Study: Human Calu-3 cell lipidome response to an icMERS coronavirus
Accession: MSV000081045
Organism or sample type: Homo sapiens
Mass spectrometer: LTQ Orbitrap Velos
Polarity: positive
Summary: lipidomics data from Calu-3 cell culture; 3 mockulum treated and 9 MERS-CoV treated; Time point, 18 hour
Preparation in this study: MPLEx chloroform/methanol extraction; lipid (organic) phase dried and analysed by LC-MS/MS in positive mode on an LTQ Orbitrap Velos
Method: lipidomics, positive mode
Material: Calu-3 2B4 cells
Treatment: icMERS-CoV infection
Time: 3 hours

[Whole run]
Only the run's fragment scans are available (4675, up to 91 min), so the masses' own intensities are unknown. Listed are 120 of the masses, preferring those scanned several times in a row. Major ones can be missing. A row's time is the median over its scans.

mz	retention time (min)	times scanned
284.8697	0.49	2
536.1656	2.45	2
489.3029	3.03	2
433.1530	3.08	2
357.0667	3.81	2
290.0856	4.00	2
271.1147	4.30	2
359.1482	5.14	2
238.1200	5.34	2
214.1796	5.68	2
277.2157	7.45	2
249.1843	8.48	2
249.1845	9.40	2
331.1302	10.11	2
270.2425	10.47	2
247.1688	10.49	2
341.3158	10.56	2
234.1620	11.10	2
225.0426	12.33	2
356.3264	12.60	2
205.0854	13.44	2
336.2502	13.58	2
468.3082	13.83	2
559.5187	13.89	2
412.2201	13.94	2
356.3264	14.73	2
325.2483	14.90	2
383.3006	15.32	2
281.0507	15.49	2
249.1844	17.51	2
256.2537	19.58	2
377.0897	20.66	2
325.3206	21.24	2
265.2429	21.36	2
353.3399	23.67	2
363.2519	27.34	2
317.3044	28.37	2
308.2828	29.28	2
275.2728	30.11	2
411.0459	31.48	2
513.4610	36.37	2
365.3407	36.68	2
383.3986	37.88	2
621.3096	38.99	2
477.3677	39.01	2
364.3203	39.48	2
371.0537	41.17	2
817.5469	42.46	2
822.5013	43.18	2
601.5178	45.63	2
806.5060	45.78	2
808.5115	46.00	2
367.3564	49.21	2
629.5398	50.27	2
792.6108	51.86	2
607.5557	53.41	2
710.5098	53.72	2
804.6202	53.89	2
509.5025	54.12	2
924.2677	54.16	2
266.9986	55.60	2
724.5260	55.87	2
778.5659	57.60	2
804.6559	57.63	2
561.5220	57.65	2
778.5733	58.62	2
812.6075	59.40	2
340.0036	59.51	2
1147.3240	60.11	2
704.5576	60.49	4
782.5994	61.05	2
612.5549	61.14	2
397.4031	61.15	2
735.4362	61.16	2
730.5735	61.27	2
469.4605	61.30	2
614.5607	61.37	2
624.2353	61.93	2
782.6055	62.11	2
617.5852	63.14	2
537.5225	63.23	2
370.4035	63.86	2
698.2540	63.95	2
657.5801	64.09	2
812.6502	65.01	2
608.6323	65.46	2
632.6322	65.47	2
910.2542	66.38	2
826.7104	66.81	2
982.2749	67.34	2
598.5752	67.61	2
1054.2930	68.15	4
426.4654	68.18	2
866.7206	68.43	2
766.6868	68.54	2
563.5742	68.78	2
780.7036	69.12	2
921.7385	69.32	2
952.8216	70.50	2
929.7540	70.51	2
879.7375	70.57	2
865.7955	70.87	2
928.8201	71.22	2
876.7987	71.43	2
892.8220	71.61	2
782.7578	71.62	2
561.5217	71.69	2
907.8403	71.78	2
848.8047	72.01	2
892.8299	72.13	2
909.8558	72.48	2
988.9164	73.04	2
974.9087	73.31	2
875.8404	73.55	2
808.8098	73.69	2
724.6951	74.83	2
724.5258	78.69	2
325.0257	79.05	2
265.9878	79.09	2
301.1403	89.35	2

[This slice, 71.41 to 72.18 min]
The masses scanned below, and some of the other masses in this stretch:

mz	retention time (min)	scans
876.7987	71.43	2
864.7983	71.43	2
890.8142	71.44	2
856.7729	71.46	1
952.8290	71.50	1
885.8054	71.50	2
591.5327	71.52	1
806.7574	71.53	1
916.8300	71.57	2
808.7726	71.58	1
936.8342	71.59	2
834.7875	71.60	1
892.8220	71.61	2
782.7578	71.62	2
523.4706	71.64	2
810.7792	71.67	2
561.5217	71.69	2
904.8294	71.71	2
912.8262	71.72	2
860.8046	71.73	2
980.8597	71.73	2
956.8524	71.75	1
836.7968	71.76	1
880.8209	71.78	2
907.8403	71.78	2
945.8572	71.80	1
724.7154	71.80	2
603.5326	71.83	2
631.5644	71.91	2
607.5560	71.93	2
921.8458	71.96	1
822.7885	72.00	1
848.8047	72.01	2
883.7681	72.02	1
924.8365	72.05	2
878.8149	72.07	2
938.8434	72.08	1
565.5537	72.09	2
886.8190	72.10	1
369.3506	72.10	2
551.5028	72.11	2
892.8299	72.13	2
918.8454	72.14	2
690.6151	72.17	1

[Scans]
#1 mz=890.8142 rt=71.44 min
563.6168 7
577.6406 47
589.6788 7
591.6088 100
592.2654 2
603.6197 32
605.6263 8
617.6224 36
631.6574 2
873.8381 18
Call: Tentative composition C56H108NO6+.
Annotated peaks: 591.6088 C40H79O2+; 617.6224 C42H81O2+

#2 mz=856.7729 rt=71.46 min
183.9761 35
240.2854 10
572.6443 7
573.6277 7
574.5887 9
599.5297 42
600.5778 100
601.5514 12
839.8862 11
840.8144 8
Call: Tentative composition C55H102NO5+. This scan alone may not settle the call. Much of the strong signal is not assigned to this ion.

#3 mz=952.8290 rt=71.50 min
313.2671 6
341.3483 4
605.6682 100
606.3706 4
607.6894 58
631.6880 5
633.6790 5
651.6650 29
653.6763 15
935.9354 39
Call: Tentative composition C61H110NO6+.

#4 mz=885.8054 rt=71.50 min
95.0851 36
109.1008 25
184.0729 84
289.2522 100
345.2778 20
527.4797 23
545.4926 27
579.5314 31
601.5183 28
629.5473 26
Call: By mass alone: 109.1008 C8H13+, 95.0851 C7H11+. No formula scored well. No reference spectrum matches.

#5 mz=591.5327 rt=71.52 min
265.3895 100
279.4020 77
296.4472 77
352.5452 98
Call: The ion is C38H71O4+. This scan alone may not settle the call.

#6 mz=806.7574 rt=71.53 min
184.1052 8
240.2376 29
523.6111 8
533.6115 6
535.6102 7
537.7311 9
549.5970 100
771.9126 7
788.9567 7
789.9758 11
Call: Tentative composition C51H100NO5+.
Annotated peaks: 549.5970 C38H77O+

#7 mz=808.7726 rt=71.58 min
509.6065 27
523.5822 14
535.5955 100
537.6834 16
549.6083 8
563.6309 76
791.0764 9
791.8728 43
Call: Tentative composition C51H102NO5+. This scan alone may not settle the call. Much of the strong signal is not assigned to this ion.

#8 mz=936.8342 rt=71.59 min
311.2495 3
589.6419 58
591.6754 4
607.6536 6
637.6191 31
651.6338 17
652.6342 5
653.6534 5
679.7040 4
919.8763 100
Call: Tentative composition C61H110NO5+. This scan alone may not settle the call.

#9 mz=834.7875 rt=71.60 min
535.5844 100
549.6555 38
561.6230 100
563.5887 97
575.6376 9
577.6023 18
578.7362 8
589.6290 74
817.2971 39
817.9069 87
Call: Tentative composition C53H104NO5+.

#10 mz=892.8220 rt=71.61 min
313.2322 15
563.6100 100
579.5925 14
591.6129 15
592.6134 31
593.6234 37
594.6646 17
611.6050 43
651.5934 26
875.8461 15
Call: Tentative composition C56H108NO6+.

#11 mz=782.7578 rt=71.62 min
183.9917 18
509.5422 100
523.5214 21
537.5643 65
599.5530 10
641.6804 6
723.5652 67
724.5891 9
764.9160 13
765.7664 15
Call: Tentative composition C49H100NO5+. This scan alone may not settle the call.

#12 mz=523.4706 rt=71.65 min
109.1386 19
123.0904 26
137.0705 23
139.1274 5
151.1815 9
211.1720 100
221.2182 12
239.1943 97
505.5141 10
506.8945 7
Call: The ion is C33H63O4+. This scan alone may not settle the call. Much of the strong signal is not assigned to this ion.

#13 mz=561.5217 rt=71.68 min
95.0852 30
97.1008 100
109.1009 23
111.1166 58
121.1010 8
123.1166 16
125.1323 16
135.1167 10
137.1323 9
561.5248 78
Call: Formula candidates: C37H69O3+, score 0.85. If C37H69O3+: peaks explained: 137.1323 C10H17+, 135.1167 C10H15+, 125.1323 C9H17+, 123.1166 C9H15+, 121.1010 C9H13+, 111.1166 C8H15+, 109.1009 C8H13+, 97.1008 C7H13+, 95.0852 C7H11+. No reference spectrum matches.

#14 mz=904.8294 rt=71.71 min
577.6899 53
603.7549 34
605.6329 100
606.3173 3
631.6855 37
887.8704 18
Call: Tentative composition C57H110NO6+. This scan alone may not settle the call.

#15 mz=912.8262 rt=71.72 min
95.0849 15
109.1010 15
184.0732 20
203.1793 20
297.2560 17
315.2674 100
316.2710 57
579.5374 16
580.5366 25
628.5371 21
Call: By mass alone: 109.1010 C8H13+, 95.0849 C7H11+. No formula scored well. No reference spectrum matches.

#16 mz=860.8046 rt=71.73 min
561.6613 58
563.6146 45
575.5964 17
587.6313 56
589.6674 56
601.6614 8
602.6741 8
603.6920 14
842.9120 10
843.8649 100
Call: Tentative composition C55H106NO5+. This scan alone may not settle the call.

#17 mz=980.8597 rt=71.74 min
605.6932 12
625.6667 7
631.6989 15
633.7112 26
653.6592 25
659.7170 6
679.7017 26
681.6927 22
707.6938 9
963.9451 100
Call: Tentative composition C63H114NO6+. This scan alone may not settle the call.

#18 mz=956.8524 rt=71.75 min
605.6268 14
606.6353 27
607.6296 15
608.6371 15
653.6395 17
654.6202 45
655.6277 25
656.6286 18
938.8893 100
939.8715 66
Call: Tentative composition C61H112NO6+. What was isolated is the M+2 isotope of that ion.

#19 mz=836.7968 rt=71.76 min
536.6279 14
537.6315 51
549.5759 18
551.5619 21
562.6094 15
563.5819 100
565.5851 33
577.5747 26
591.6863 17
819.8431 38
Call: Tentative composition C53H104NO5+. What was isolated is the M+2 isotope of that ion.

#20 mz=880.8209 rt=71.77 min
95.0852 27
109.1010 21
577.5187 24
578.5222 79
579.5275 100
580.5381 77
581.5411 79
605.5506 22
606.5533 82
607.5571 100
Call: Tentative composition C55H108NO6+. What was isolated is the M+2 isotope of that ion.

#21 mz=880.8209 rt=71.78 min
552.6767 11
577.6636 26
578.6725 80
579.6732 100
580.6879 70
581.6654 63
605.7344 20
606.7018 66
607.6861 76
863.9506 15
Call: Tentative composition C55H108NO6+. What was isolated is the M+2 isotope of that ion.

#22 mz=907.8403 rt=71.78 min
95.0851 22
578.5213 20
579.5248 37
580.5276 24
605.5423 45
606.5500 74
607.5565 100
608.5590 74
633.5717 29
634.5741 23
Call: The ion is C56H111N2O6+. Another ion of the same compound would help confirm this.

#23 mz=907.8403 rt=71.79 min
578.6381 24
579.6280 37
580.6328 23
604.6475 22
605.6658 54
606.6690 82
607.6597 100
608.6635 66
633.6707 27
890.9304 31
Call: Tentative composition C56H111N2O6+. Another ion of the same compound would help confirm this.

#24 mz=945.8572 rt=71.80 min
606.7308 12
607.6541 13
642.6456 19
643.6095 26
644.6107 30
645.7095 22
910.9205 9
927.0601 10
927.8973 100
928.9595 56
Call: Tentative composition C59H113N2O6+. Another ion of the same compound would help confirm this.

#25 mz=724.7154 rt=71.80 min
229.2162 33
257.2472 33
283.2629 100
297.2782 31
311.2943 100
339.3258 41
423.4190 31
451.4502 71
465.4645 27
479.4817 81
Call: Tentative composition C46H94NO4+.
Annotated peaks: 229.2162 C14H29O2+; 257.2472 C16H33O2+; 283.2629 C18H35O2+; 297.2782 C19H37O2+; 311.2943 C20H39O2+; 339.3258 C22H43O2+; 423.4190 C28H55O2+; 451.4502 C30H59O2+; 465.4645 C31H61O2+; 479.4817 C32H63O2+

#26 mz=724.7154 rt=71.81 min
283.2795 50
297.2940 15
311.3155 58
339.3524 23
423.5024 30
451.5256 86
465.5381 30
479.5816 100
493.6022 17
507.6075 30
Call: Tentative composition C46H94NO4+.

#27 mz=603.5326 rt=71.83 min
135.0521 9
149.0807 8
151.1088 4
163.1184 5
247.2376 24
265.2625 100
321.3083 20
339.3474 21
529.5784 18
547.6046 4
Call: Tentative composition C39H71O4+. Much of the strong signal is not assigned to this ion.

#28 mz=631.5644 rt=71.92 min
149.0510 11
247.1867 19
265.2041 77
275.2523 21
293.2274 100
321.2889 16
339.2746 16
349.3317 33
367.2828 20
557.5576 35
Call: The ion is C41H75O4+. This scan alone may not settle the call.

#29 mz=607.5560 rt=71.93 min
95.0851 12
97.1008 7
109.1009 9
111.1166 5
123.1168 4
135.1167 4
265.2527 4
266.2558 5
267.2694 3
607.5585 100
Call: Tentative composition C39H73O4+.

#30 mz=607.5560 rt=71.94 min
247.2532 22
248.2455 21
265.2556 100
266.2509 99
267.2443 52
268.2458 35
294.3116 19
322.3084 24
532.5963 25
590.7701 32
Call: Tentative composition C39H73O4+. What was isolated is the M+2 isotope of that ion.

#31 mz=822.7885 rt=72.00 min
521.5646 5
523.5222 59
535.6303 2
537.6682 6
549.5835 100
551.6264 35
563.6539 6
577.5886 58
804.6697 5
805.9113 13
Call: Tentative composition C52H104NO5+.

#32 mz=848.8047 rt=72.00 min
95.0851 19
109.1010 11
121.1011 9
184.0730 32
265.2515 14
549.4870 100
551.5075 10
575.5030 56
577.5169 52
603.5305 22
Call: By mass alone: 121.1011 C9H13+, 109.1010 C8H13+, 95.0851 C7H11+. No formula scored well. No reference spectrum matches. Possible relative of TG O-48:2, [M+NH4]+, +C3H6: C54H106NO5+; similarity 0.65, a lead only.

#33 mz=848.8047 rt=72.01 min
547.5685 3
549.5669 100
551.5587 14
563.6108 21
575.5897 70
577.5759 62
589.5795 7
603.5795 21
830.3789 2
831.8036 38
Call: Tentative composition C54H106NO5+. This scan alone may not settle the call.

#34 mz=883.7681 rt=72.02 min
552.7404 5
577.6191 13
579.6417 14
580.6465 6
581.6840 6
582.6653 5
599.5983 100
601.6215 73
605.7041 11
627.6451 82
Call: Likely formula C55H104O6 ([M+Na]+, ion C55H104NaO6+). This scan alone may not settle the call.
Annotated peaks: 579.6417 C40H83O+; 599.5983 C38H79O4+; 627.6451 C44H83O+

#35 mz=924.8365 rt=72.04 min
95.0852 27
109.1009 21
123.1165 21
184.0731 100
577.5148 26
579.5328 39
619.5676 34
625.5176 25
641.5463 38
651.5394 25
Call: By mass alone: 123.1165 C9H15+, 109.1009 C8H13+, 95.0852 C7H11+. No formula scored well. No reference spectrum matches.

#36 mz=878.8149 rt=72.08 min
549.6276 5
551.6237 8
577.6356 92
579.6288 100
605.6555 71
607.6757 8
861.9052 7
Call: Appears at about the same time as scan 34, and together they fit one molecule, C55H104O6, as [M+Na]+ there and [M+NH4]+ here. The ion is then C55H108NO6+.

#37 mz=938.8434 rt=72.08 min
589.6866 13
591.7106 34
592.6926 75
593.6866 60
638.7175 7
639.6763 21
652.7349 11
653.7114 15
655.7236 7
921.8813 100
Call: Tentative composition C61H110NO5+. What was isolated is the M+2 isotope of that ion.

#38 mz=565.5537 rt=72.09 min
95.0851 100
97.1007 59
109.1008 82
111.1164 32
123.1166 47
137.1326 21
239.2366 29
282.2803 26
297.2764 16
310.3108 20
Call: Formula candidates: C37H73O3+, score 0.69. If right, neutral C37H72O3, [M+H]+. If C37H73O3+: fragment formulas: 239.2366 C16H31O+, 137.1326 C10H17+, 123.1166 C9H15+, 111.1164 C8H15+, 109.1008 C8H13+, 97.1007 C7H13+, 95.0851 C7H11+. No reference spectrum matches.

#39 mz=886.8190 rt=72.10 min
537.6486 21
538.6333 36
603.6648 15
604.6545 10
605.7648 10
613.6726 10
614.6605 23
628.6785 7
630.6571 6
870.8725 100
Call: Tentative composition C57H108NO5+. This scan alone may not settle the call. Much of the strong signal is not assigned to this ion.

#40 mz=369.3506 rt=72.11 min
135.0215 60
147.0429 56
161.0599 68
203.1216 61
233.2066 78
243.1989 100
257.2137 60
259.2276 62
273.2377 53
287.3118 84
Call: The ion is C27H45+. This scan alone may not settle the call. Much of the strong signal is not assigned to this ion.

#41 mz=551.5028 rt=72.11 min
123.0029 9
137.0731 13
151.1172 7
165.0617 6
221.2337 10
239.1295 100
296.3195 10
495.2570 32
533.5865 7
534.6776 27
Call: Tentative composition C36H63N4+.

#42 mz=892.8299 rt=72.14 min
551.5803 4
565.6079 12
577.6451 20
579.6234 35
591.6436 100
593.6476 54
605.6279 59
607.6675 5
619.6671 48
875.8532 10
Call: Tentative composition C56H110NO6+.

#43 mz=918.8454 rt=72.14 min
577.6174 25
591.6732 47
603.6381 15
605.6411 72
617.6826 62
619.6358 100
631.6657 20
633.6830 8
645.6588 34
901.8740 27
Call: Tentative composition C58H112NO6+.

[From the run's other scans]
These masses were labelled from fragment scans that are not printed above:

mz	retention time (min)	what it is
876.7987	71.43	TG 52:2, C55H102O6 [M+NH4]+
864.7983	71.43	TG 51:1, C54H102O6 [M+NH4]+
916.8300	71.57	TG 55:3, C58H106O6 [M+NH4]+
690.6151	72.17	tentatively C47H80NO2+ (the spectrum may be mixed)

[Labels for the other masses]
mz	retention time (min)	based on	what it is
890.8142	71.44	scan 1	tentatively C56H108NO6+
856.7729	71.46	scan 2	tentatively C55H102NO5+ (the spectrum may be mixed)
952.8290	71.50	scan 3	tentatively C61H110NO6+
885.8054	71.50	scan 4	unassigned
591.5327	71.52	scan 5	probably C38H71O4+
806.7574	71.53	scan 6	tentatively C51H100NO5+
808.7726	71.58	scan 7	tentatively C51H102NO5+ (the spectrum may be mixed)
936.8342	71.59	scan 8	tentatively C61H110NO5+
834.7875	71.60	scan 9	tentatively C53H104NO5+
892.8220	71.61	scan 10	perhaps an isotope peak of C56H108NO6+
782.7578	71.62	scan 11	tentatively C49H100NO5+
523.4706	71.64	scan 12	probably C33H63O4+ (the spectrum may be mixed)
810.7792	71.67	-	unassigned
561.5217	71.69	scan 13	unassigned
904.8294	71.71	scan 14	tentatively C57H110NO6+
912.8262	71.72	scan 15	unassigned
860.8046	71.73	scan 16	tentatively C55H106NO5+
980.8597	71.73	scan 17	tentatively C63H114NO6+
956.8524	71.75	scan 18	perhaps an isotope peak of C61H112NO6+
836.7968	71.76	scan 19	perhaps an isotope peak of C53H104NO5+
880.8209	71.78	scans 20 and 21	perhaps an isotope peak of C55H108NO6+
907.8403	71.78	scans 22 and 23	probably C56H111N2O6+
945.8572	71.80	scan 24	tentatively C59H113N2O6+
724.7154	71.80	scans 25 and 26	tentatively C46H94NO4+
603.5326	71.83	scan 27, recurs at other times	tentatively C39H71O4+ (the spectrum may be mixed) (perhaps background, or a peak's tail)
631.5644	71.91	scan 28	probably C41H75O4+
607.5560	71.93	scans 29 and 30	perhaps an isotope peak of C39H73O4+
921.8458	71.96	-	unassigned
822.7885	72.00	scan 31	tentatively C52H104NO5+
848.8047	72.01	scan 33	tentatively C54H106NO5+
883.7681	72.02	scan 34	probably C55H104O6 [M+Na]+
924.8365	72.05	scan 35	unassigned
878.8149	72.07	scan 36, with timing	probably [M+NH4]+ of the molecule that gives 883.7681 (C55H104O6)
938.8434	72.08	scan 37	perhaps an isotope peak of C61H110NO5+
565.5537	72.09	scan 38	unassigned
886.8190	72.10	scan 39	tentatively C57H108NO5+ (the spectrum may be mixed)
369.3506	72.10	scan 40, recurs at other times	probably C27H45+ (the spectrum may be mixed) (perhaps background, or a peak's tail)
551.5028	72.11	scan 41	tentatively C36H63N4+
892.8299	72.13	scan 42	tentatively C56H110NO6+
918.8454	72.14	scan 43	tentatively C58H112NO6+

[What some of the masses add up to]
- At 72.02 min, 2 masses probably come from one molecule, C55H104O6: 883.7681 [M+Na]+ and 878.8149 [M+NH4]+.